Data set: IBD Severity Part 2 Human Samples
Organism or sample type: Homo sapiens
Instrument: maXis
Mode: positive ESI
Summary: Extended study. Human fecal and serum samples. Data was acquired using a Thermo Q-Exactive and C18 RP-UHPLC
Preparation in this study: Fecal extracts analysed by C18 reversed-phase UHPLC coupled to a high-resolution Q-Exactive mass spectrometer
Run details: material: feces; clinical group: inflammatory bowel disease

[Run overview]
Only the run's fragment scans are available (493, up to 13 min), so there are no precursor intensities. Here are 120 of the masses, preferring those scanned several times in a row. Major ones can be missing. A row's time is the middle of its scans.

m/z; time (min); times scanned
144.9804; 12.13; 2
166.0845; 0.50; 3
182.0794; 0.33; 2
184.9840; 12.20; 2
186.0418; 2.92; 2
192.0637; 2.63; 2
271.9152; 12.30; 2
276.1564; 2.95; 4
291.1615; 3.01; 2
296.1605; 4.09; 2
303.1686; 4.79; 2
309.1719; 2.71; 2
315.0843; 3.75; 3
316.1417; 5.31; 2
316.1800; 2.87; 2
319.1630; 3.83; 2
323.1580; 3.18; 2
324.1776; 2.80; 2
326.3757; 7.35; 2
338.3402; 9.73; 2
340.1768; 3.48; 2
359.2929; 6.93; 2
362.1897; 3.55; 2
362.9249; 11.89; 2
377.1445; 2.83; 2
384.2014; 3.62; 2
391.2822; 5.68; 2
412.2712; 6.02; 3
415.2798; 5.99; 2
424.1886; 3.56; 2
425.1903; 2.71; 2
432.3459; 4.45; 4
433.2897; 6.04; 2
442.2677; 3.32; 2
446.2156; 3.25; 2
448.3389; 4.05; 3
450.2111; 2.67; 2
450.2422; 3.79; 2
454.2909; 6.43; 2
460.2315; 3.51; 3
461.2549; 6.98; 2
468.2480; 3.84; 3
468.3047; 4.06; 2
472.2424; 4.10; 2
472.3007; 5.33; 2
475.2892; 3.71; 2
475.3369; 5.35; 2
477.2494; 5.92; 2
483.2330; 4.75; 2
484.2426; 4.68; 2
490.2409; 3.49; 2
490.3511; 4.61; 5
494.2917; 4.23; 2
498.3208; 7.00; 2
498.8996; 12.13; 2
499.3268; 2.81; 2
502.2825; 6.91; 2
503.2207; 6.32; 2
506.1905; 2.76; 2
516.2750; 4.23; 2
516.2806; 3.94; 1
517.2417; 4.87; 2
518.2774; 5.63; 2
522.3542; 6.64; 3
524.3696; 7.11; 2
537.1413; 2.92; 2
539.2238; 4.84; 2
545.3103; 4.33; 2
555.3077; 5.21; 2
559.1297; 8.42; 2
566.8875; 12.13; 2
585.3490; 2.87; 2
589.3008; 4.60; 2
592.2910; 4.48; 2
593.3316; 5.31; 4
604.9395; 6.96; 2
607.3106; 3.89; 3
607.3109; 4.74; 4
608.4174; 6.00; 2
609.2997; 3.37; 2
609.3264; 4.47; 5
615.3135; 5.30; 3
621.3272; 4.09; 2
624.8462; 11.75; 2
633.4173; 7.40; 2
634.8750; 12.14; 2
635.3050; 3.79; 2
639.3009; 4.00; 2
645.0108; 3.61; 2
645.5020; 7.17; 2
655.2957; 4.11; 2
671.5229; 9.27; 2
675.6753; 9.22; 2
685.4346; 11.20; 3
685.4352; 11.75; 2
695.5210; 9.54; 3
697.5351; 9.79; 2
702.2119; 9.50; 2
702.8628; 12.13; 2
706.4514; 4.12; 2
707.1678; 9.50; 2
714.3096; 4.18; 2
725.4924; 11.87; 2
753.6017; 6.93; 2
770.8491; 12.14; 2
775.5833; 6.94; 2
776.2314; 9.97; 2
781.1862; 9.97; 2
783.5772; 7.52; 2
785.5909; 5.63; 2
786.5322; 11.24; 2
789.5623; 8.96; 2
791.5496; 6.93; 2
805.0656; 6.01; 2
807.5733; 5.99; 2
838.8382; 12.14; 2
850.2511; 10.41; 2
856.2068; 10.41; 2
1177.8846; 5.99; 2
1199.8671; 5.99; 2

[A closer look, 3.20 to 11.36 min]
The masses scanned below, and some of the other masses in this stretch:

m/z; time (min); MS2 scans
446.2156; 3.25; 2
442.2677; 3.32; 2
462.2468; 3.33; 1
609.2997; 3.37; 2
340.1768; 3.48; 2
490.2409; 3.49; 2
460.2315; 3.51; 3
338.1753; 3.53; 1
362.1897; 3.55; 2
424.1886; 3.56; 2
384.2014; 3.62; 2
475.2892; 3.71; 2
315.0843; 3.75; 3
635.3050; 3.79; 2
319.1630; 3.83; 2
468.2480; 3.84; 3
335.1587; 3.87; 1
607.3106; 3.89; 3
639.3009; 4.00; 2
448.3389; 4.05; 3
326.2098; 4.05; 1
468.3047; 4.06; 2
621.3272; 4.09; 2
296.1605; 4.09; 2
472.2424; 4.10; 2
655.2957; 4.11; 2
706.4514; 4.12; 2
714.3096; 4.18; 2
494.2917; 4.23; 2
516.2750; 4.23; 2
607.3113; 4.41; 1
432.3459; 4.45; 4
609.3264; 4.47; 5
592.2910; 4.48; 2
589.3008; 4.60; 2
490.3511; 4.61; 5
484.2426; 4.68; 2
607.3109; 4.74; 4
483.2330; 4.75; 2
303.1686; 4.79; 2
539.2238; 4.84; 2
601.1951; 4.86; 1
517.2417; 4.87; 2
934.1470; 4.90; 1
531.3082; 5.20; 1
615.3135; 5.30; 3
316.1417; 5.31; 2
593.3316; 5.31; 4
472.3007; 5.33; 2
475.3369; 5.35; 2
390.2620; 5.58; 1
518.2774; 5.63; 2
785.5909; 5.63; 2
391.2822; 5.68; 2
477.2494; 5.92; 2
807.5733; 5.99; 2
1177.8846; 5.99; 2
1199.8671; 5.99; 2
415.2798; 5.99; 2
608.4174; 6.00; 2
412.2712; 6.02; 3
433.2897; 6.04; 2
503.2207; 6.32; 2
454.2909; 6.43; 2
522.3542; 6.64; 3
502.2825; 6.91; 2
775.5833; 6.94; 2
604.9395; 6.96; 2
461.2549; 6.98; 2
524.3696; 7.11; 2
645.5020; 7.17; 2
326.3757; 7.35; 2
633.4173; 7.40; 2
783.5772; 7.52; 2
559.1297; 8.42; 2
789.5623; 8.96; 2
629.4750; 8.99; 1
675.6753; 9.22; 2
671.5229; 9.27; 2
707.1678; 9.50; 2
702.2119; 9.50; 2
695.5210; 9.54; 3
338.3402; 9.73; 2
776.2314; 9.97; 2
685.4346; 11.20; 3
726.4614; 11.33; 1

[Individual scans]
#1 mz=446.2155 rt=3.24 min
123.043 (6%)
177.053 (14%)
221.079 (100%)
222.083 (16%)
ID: Tentative composition C24H32NO7+. Estimated probability 0.73.
Assigned peaks:
- 123.043: C7H7O2+
- 177.053: C10H9O3+
- 221.079: C12H13O4+

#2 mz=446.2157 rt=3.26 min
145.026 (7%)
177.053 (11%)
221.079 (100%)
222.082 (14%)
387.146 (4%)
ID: Tentative composition C24H32NO7+. Estimated probability 0.73.
Assigned peaks:
- 145.026: C9H5O2+
- 177.053: C10H9O3+
- 221.079: C12H13O4+

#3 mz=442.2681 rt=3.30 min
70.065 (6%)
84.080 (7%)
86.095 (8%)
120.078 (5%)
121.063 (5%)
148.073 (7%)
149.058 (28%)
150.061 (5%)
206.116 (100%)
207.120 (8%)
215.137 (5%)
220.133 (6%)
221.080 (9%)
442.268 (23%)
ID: C25H36N3O4+; most likely C25H35N3O4 as [M+H]+. No structure assigned. Estimated probability 0.91.
Chance of each structure for C25H35N3O4 [M+H]+:
- O=C(CCc1ccccc1O)NCCCCNCCCNC(=O)CCc1ccccc1O (in silico) 0.14
- other 0.86
Assigned peaks:
- 70.065: C4H8N+
- 84.080: C5H10N+
- 86.095: C5H12N+
- 120.078: C8H10N+
- 121.063: C8H9O+
- 148.073: C9H10NO+
- 149.058: C9H9O2+
- 206.116: C12H16NO2+
- 215.137: C10H19N2O3+
- 220.133: C13H18NO2+
- 221.080: C12H13O4+
- 442.268: C25H36N3O4+ precursor

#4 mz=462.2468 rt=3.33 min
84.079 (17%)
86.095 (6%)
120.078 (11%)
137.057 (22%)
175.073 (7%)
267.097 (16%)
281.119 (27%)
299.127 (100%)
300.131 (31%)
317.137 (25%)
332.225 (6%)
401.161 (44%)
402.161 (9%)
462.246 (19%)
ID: Fragments with one fitting formula: 86.095 C5H12N+, 84.079 C5H10N+. No confident formula. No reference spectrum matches.

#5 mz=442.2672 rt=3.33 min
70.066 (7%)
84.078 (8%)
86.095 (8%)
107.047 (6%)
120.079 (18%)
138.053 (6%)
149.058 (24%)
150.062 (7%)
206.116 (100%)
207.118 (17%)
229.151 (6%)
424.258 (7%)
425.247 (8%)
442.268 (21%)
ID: Tentative composition C25H36N3O4+. Estimated probability 0.54.
Assigned peaks:
- 70.066: C4H8N+
- 86.095: C5H12N+
- 107.047: C7H7O+
- 120.079: C8H10N+
- 138.053: C7H8NO2+
- 149.058: C9H9O2+
- 206.116: C12H16NO2+
- 229.151: C11H21N2O3+
- 424.258: C25H34N3O3+ (H2O lost)
- 442.268: C25H36N3O4+ precursor

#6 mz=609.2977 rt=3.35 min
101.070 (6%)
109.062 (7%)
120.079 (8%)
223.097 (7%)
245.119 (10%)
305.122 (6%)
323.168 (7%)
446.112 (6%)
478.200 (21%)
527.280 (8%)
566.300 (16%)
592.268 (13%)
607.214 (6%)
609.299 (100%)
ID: Losses from the precursor: NH3 to 592.268. Fragments with one fitting formula: 101.070 C4H9N2O+. Candidate ion formulas, none certain: C36H41N4O5+, score 0.09. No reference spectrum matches.

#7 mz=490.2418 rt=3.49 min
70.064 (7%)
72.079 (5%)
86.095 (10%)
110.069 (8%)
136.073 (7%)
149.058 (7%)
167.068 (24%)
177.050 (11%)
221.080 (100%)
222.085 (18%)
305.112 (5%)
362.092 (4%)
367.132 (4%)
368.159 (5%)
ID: Fragments with one fitting formula: 86.095 C5H12N+, 70.064 C4H8N+. No confident formula. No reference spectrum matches.

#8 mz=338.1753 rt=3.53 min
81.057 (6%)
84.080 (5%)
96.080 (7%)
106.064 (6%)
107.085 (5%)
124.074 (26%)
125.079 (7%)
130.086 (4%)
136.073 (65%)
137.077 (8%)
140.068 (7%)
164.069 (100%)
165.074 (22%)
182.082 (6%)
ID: Fragments with one fitting formula: 107.085 C8H11+, 96.080 C6H10N+, 84.080 C5H10N+. No confident formula. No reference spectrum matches.

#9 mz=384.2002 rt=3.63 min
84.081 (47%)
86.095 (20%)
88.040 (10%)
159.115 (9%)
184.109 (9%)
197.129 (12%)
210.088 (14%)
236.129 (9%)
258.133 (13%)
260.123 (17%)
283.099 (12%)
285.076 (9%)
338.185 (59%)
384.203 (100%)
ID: Fragments with one fitting formula: 88.040 C3H6NO2+, 86.095 C5H12N+, 84.081 C5H10N+. No confident formula. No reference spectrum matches.

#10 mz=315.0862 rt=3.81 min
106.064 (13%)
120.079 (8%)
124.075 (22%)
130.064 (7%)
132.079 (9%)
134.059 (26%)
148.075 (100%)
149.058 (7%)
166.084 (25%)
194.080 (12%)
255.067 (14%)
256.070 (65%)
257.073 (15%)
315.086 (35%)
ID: Composition C17H15O6+; not identified further. A better scan would help confirm this.

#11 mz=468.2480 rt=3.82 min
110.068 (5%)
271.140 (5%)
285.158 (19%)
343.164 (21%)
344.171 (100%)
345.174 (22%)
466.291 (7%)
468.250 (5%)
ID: Tentative composition C26H34N3O5+. The call may need more than this one scan. Estimated probability 0.66.
Assigned peaks:
- 110.068: C5H8N3+
- 271.140: C16H19N2O2+ (C10H15NO3 lost)
- 285.158: C17H21N2O2+ (C9H13NO3 lost)
- 468.250: C26H34N3O5+ precursor

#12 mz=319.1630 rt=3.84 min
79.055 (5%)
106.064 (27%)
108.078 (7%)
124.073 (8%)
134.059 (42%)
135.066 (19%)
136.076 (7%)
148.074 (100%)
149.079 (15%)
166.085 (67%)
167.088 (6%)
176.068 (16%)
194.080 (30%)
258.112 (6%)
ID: C17H23N2O4+; most likely C17H22N2O4 as [M+H]+. No structure assigned. Estimated probability 0.85.
Assigned peaks:
- 79.055: C6H7+
- 106.064: C7H8N+
- 108.078: C7H10N+
- 124.073: C7H10NO+ (C10H13NO3 lost)
- 134.059: C8H8NO+ (C9H15NO3 lost)
- 148.074: C9H10NO+ (C8H13NO3 lost)
- 166.085: C9H12NO2+ (C8H11NO2 lost)
- 176.068: C10H10NO2+ (C7H13NO2 lost)
- 194.080: C10H12NO3+ (C7H11NO lost)
- 258.112: C15H16NO3+ (C2H7NO lost)

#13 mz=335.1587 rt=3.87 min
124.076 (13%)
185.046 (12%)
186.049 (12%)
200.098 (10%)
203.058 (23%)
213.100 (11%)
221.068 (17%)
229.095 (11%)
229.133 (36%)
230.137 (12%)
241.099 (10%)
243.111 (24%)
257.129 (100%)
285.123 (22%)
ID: C17H23N2O5+; most likely C17H22N2O5 as [M+H]+. No structure assigned. A better scan would help confirm this. Estimated probability 0.85.
Assigned peaks:
- 124.076: C7H10NO+
- 213.100: C13H13N2O+ (C4H10O4 lost)
- 221.068: C14H9N2O+
- 229.095: C13H13N2O2+ (C4H10O3 lost)
- 229.133: C14H17N2O+ (C3H6O4 lost)
- 243.111: C14H15N2O2+ (C3H8O3 lost)
- 257.129: C15H17N2O2+ (C2H6O3 lost)
- 285.123: C16H17N2O3+

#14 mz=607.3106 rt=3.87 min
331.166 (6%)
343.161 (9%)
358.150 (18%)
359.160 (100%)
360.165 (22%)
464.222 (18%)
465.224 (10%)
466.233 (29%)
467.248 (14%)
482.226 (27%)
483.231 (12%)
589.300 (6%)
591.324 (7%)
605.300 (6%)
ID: Tentative composition C33H43N4O7+. Estimated probability 0.59.
Assigned peaks:
- 331.166: C23H23O2+
- 358.150: C22H20N3O2+
- 465.224: C28H33O6+ (C5H10N4O lost)
- 589.300: C33H41N4O6+ (H2O lost)

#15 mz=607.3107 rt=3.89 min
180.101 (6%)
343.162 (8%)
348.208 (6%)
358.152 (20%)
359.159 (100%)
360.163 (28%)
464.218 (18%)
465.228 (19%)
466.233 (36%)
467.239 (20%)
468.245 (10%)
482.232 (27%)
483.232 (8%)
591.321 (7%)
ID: C33H43N4O7+; most likely C33H42N4O7 as [M+H]+. No structure assigned. Estimated probability 0.90.
Assigned peaks:
- 180.101: C10H14NO2+
- 348.208: C15H30N3O6+
- 358.152: C22H20N3O2+
- 465.228: C22H33N4O7+ (C11H10 lost)
- 467.239: C28H35O6+ (C5H8N4O lost)
- 482.232: C31H32NO4+

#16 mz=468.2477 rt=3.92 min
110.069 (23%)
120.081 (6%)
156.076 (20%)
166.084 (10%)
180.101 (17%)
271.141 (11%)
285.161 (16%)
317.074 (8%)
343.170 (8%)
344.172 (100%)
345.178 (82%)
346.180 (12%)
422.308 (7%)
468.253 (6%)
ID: Candidate ion formulas, none certain: C26H34N3O5+, score 0.19. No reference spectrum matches.

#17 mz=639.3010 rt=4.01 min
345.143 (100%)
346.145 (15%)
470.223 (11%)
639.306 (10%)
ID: C33H43N4O9+; most likely C33H42N4O9 as [M+H]+. No structure assigned. Estimated probability 0.75. Class: Tetrapyrroles and derivatives.

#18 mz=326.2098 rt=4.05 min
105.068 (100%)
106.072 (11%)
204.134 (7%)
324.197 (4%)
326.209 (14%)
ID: Tentative composition C21H28NO2+. Estimated probability 0.68.
Assigned peaks:
- 105.068: C8H9+
- 204.134: C13H18NO+ (C8H10O lost)
- 326.209: C21H28NO2+ precursor

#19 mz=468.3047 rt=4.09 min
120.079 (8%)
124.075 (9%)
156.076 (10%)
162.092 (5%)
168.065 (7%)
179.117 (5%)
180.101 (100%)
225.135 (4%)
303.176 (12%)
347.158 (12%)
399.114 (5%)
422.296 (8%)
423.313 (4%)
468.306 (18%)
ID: Tentative composition C24H42N3O6+. A better scan would help confirm this. Estimated probability 0.76.
Assigned peaks:
- 120.079: C8H10N+
- 124.075: C7H10NO+
- 156.076: C6H10N3O2+
- 168.065: C8H10NO3+
- 179.117: C10H15N2O+
- 180.101: C10H14NO2+
- 225.135: C15H17N2+
- 303.176: C15H27O6+ (C9H15N3 lost)
- 422.296: C23H40N3O4+ (CH2O2 lost)
- 468.306: C24H42N3O6+ precursor

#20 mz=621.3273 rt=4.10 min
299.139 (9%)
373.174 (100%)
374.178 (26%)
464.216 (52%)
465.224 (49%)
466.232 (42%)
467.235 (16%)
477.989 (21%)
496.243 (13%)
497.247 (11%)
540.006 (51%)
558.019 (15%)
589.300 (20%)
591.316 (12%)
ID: Losses from the precursor: CH2O to 591.316, CH4O to 589.300. No confident formula. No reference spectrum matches.

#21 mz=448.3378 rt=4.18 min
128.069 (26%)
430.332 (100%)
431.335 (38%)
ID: Composition C27H46NO4+; not identified further.

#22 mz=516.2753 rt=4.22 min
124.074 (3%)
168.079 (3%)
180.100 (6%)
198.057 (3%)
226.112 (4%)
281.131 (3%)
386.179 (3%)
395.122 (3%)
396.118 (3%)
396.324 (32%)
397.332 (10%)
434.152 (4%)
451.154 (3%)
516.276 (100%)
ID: Tentative composition C27H43NNaO5S+. This ion alone may not settle the call.

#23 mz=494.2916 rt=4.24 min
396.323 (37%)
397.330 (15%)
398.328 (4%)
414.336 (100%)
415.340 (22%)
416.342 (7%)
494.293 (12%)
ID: C27H44NO5S+; most likely C27H43NO5S as [M+H]+. No structure assigned. Estimated probability 0.79.
Assigned peaks:
- 396.323: C27H42NO+ (H2O4S lost)
- 414.336: C27H44NO2+ (SO3 lost)
- 494.293: C27H44NO5S+ precursor

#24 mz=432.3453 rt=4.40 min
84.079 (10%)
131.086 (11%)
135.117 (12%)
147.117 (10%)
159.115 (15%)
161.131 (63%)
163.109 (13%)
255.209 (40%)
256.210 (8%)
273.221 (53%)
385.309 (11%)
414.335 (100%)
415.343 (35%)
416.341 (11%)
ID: C27H46NO3+; most likely C27H45NO3 as [M+H]+. No structure assigned. Estimated probability 0.93. Class: Steroids and steroid derivatives.
Chance of each structure for C27H45NO3 [M+H]+:
- CC1CNC2(OC3CC4C5CCC6CC(O)CCC6(C)C5CCC4(C)C3C2C)C(O)C1 0.09
- CC1CNC2C(C)C3C(CC4C5CCC6CC(O)CCC6(C)C5CCC43C)OC2(O)C1 0.04
- CC1CNC2(CC1O)OC1CC3C4CCC5CC(O)CCC5(C)C4CCC3(C)C1C2C 0.04
- other 0.83
Assigned peaks:
- 84.079: C5H10N+
- 131.086: C10H11+
- 135.117: C10H15+
- 147.117: C11H15+
- 159.115: C12H15+
- 161.131: C12H17+
- 163.109: C11H15O+
- 255.209: C19H27+ (C8H19NO3 lost)
- 273.221: C19H29O+ (C8H17NO2 lost)
- 385.309: C26H41O2+ (CH5NO lost)
- 414.335: C27H44NO2+ (H2O lost)

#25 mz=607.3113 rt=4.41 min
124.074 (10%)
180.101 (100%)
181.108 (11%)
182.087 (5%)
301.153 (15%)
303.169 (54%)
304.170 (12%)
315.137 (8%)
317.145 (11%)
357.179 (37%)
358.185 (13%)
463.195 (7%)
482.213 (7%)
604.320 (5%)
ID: C33H43N4O7+; most likely C33H42N4O7 as [M+H]+. No structure assigned. A better scan would help confirm this. Estimated probability 0.83.
Assigned peaks:
- 124.074: C7H10NO+
- 180.101: C10H14NO2+
- 315.137: C22H19O2+
- 482.213: C27H32NO7+ (C6H11N3 lost)

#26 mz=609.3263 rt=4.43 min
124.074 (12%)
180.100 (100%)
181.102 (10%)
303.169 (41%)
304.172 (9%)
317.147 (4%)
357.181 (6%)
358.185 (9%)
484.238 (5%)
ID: C33H45N4O7+; most likely C33H44N4O7 as [M+H]+. No structure assigned. Estimated probability 0.84.
Assigned peaks:
- 124.074: C7H10NO+
- 180.100: C10H14NO2+

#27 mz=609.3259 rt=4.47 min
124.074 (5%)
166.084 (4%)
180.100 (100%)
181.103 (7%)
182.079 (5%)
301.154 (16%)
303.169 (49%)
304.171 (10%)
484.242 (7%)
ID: C33H45N4O7+; most likely C33H44N4O7 as [M+H]+. No structure assigned. Estimated probability 0.84. Class: Tetrapyrroles and derivatives.
Assigned peaks:
- 124.074: C7H10NO+
- 166.084: C9H12NO2+
- 180.100: C10H14NO2+
- 182.079: C9H12NO3+

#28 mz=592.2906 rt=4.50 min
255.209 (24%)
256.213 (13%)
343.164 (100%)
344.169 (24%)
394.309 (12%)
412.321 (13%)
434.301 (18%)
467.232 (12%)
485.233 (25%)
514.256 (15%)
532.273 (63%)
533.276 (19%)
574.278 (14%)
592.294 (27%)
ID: C29H47NNaO8S+; most likely C29H47NO8S as [M+Na]+. No structure assigned. A better scan would help confirm this. Estimated probability 0.74.
Assigned peaks:
- 343.164: C19H28NaO2S+
- 532.273: C29H42NO6S+
- 574.278: C29H45NNaO7S+ (H2O lost)

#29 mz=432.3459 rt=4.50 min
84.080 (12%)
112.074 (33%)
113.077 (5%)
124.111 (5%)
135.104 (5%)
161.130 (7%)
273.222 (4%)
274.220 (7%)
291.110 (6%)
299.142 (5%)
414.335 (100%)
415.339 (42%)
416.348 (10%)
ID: [M+H]+ of C27H45NO3; a weak lead is CC1CNC2C(C)C3C(CC4C5CCC6CC(O)CCC6(C)C5CCC43C)OC2(O)C1 or something close to it. Estimated probability 0.51.
Chance of each structure for C27H45NO3 [M+H]+:
- CC1CNC2C(C)C3C(CC4C5CCC6CC(O)CCC6(C)C5CCC43C)OC2(O)C1 0.35
- CC1CNC2(CC1O)OC1CC3C4CCC5CC(O)CCC5(C)C4CCC3(C)C1C2C 0.06
- Peimine, CC1CCC2N(C1)CC1C3CC4C(CC(O)C5CC(O)CCC54C)C3CCC1C2(C)O 0.03
- other 0.56
Assigned peaks:
- 84.080: C5H10N+
- 112.074: C6H10NO+
- 124.111: C8H14N+
- 161.130: C12H17+
- 414.335: C27H44NO2+ (H2O lost)

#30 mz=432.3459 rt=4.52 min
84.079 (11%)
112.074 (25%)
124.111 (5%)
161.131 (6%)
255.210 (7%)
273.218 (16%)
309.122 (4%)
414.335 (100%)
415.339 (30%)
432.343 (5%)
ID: [M+H]+ of C27H45NO3; a weak lead is CC1CNC2C(C)C3C(CC4C5CCC6CC(O)CCC6(C)C5CCC43C)OC2(O)C1 or something close to it. Estimated probability 0.51. Class: Steroids and steroid derivatives.
Chance of each structure for C27H45NO3 [M+H]+:
- CC1CNC2C(C)C3C(CC4C5CCC6CC(O)CCC6(C)C5CCC43C)OC2(O)C1 0.35
- CC1CNC2(CC1O)OC1CC3C4CCC5CC(O)CCC5(C)C4CCC3(C)C1C2C 0.06
- Peimine, CC1CCC2N(C1)CC1C3CC4C(CC(O)C5CC(O)CCC54C)C3CCC1C2(C)O 0.03
- other 0.56
Assigned peaks:
- 84.079: C5H10N+
- 112.074: C6H10NO+
- 124.111: C8H14N+
- 161.131: C12H17+
- 255.210: C19H27+ (C8H19NO3 lost)
- 273.218: C19H29O+ (C8H17NO2 lost)
- 414.335: C27H44NO2+ (H2O lost)
- 432.343: C27H46NO3+ precursor

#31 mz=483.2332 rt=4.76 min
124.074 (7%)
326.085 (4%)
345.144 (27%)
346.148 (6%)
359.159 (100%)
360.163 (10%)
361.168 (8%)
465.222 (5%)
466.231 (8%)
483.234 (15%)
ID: No confident formula. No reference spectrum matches.

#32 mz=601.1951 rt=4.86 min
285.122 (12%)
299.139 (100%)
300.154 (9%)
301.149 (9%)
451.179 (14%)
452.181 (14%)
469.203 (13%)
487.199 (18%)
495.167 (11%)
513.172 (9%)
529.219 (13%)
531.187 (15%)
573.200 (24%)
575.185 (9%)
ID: Losses from the precursor: CO to 573.200. Candidate ion formulas, none certain: C36H29N2O7+, score 0.14. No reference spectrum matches.

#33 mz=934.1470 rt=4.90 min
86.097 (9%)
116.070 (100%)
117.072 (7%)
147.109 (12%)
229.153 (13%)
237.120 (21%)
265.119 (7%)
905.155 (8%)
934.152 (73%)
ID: Fragments with one fitting formula: 116.070 C5H10NO2+, 86.097 C5H12N+. No confident formula. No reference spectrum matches.

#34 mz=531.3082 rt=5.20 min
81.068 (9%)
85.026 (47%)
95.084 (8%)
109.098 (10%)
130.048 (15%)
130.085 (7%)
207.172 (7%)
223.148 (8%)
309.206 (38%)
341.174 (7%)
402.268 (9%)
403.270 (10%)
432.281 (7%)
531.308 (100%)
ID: Losses from the precursor: C5H7NO3 to 402.268. Candidate ion formulas, none certain: C26H47N2O7S+, score 0.26. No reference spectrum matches.

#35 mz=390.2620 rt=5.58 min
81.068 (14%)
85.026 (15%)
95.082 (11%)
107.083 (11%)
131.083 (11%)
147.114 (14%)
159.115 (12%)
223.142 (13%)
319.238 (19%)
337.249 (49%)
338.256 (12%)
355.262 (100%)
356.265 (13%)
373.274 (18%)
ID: Tentative composition C23H36NO4+. Much of the strong signal is not assigned to this ion.

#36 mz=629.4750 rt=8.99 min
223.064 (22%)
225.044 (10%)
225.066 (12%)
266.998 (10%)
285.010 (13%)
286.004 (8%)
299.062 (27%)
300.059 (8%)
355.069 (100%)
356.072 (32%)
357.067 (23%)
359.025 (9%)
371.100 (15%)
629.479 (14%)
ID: Reads as siloxane background ion. Estimated probability 0.95.

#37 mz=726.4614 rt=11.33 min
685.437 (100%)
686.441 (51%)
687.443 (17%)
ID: Candidate ion formulas, none certain: C35H68NO14+, score 0.10. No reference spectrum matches.

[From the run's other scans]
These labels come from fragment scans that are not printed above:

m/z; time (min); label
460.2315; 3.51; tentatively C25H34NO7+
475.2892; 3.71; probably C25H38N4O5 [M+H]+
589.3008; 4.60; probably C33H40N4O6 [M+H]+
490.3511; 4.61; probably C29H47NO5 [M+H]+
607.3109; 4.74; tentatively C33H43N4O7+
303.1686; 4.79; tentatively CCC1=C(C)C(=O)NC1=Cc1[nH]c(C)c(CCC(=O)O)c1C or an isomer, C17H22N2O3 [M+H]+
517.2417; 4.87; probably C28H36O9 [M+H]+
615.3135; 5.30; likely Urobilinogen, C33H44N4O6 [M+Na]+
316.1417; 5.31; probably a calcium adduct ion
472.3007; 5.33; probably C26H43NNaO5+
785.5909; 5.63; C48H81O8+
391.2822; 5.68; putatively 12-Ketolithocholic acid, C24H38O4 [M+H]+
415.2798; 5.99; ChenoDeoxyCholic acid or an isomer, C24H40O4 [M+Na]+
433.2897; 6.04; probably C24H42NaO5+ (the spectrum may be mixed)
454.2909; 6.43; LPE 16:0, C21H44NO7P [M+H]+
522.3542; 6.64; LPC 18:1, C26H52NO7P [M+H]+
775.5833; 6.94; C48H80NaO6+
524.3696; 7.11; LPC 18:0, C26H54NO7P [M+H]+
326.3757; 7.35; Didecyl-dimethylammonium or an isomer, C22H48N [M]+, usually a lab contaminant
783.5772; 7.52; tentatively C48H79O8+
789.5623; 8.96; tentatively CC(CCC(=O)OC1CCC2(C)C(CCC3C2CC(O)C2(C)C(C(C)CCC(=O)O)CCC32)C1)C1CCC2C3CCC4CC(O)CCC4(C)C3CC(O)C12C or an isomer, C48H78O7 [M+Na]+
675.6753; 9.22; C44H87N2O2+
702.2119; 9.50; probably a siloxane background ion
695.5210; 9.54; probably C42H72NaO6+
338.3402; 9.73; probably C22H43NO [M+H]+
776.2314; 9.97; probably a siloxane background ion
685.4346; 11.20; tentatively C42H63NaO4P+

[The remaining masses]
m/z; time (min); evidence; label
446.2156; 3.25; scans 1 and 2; tentatively C24H32NO7+
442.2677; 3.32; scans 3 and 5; probably C25H35N3O4 [M+H]+
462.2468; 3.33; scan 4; unknown
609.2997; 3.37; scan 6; unknown
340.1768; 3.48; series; probably a PEG-type polymer or detergent, in a series 44.026 Da apart in neutral mass
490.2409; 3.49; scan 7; unknown
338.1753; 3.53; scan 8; unknown
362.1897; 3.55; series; probably a PEG-type polymer or detergent, in a series 44.026 Da apart in neutral mass
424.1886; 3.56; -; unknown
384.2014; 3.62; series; probably a PEG-type polymer or detergent, in a series 44.026 Da apart in neutral mass
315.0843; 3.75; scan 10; probably C17H15O6+
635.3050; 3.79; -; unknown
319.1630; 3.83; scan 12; probably C17H22N2O4 [M+H]+
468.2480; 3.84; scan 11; tentatively C26H34N3O5+
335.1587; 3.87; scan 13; probably C17H22N2O5 [M+H]+
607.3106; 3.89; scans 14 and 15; probably C33H42N4O7 [M+H]+
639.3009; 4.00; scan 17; probably C33H42N4O9 [M+H]+
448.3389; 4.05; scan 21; probably C27H46NO4+
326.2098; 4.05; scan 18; tentatively C21H28NO2+
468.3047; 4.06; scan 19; tentatively C24H42N3O6+
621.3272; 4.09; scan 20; unknown
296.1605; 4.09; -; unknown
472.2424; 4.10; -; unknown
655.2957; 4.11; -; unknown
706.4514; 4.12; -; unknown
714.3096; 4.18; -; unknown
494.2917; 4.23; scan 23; probably C27H43NO5S [M+H]+
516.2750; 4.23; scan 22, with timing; probably [M+Na]+ of the molecule that gives 494.2917 (C27H43NO5S)
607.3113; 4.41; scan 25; probably C33H42N4O7 [M+H]+
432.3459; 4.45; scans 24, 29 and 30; tentatively CC1CNC2C(C)C3C(CC4C5CCC6CC(O)CCC6(C)C5CCC43C)OC2(O)C1 or an isomer, C27H45NO3 [M+H]+
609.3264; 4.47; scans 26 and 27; probably C33H44N4O7 [M+H]+
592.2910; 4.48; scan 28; probably C29H47NO8S [M+Na]+
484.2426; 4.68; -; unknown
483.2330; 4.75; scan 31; unknown
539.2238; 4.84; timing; probably [M+Na]+ of the molecule that gives 517.2417 (C28H36O9)
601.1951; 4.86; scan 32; unknown
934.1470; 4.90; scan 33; unknown
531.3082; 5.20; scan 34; unknown
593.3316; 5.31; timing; probably [M+H]+ of the molecule that gives 615.3135 (likely Urobilinogen)
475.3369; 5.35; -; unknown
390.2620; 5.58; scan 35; tentatively C23H36NO4+ (the spectrum may be mixed)
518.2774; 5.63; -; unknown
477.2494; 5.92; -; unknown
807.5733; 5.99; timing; probably [2M+Na]+ of the molecule that gives 415.2798 (ChenoDeoxyCholic acid or an isomer)
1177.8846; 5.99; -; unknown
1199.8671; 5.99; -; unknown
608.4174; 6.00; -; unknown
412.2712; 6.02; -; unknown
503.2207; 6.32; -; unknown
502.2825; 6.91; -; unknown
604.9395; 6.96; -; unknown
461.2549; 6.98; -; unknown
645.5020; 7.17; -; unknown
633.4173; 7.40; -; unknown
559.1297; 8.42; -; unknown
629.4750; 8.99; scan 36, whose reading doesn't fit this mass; unknown
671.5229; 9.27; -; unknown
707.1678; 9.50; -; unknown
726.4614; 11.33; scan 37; unknown

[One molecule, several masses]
- At 4.23 min, 2 masses probably come from one molecule, C27H43NO5S: 494.2917 [M+H]+ and 516.2750 [M+Na]+.
- At 4.87 min, 2 masses probably come from one molecule, C28H36O9: 517.2417 [M+H]+ and 539.2238 [M+Na]+.
- At 5.30 min, 2 masses probably come from one molecule, likely Urobilinogen (C33H44N4O6): 615.3135 [M+Na]+ and 593.3316 [M+H]+.
- At 5.99 min, 2 masses probably come from one molecule, ChenoDeoxyCholic acid or an isomer (C24H40O4): 415.2798 [M+Na]+ and 807.5733 [2M+Na]+.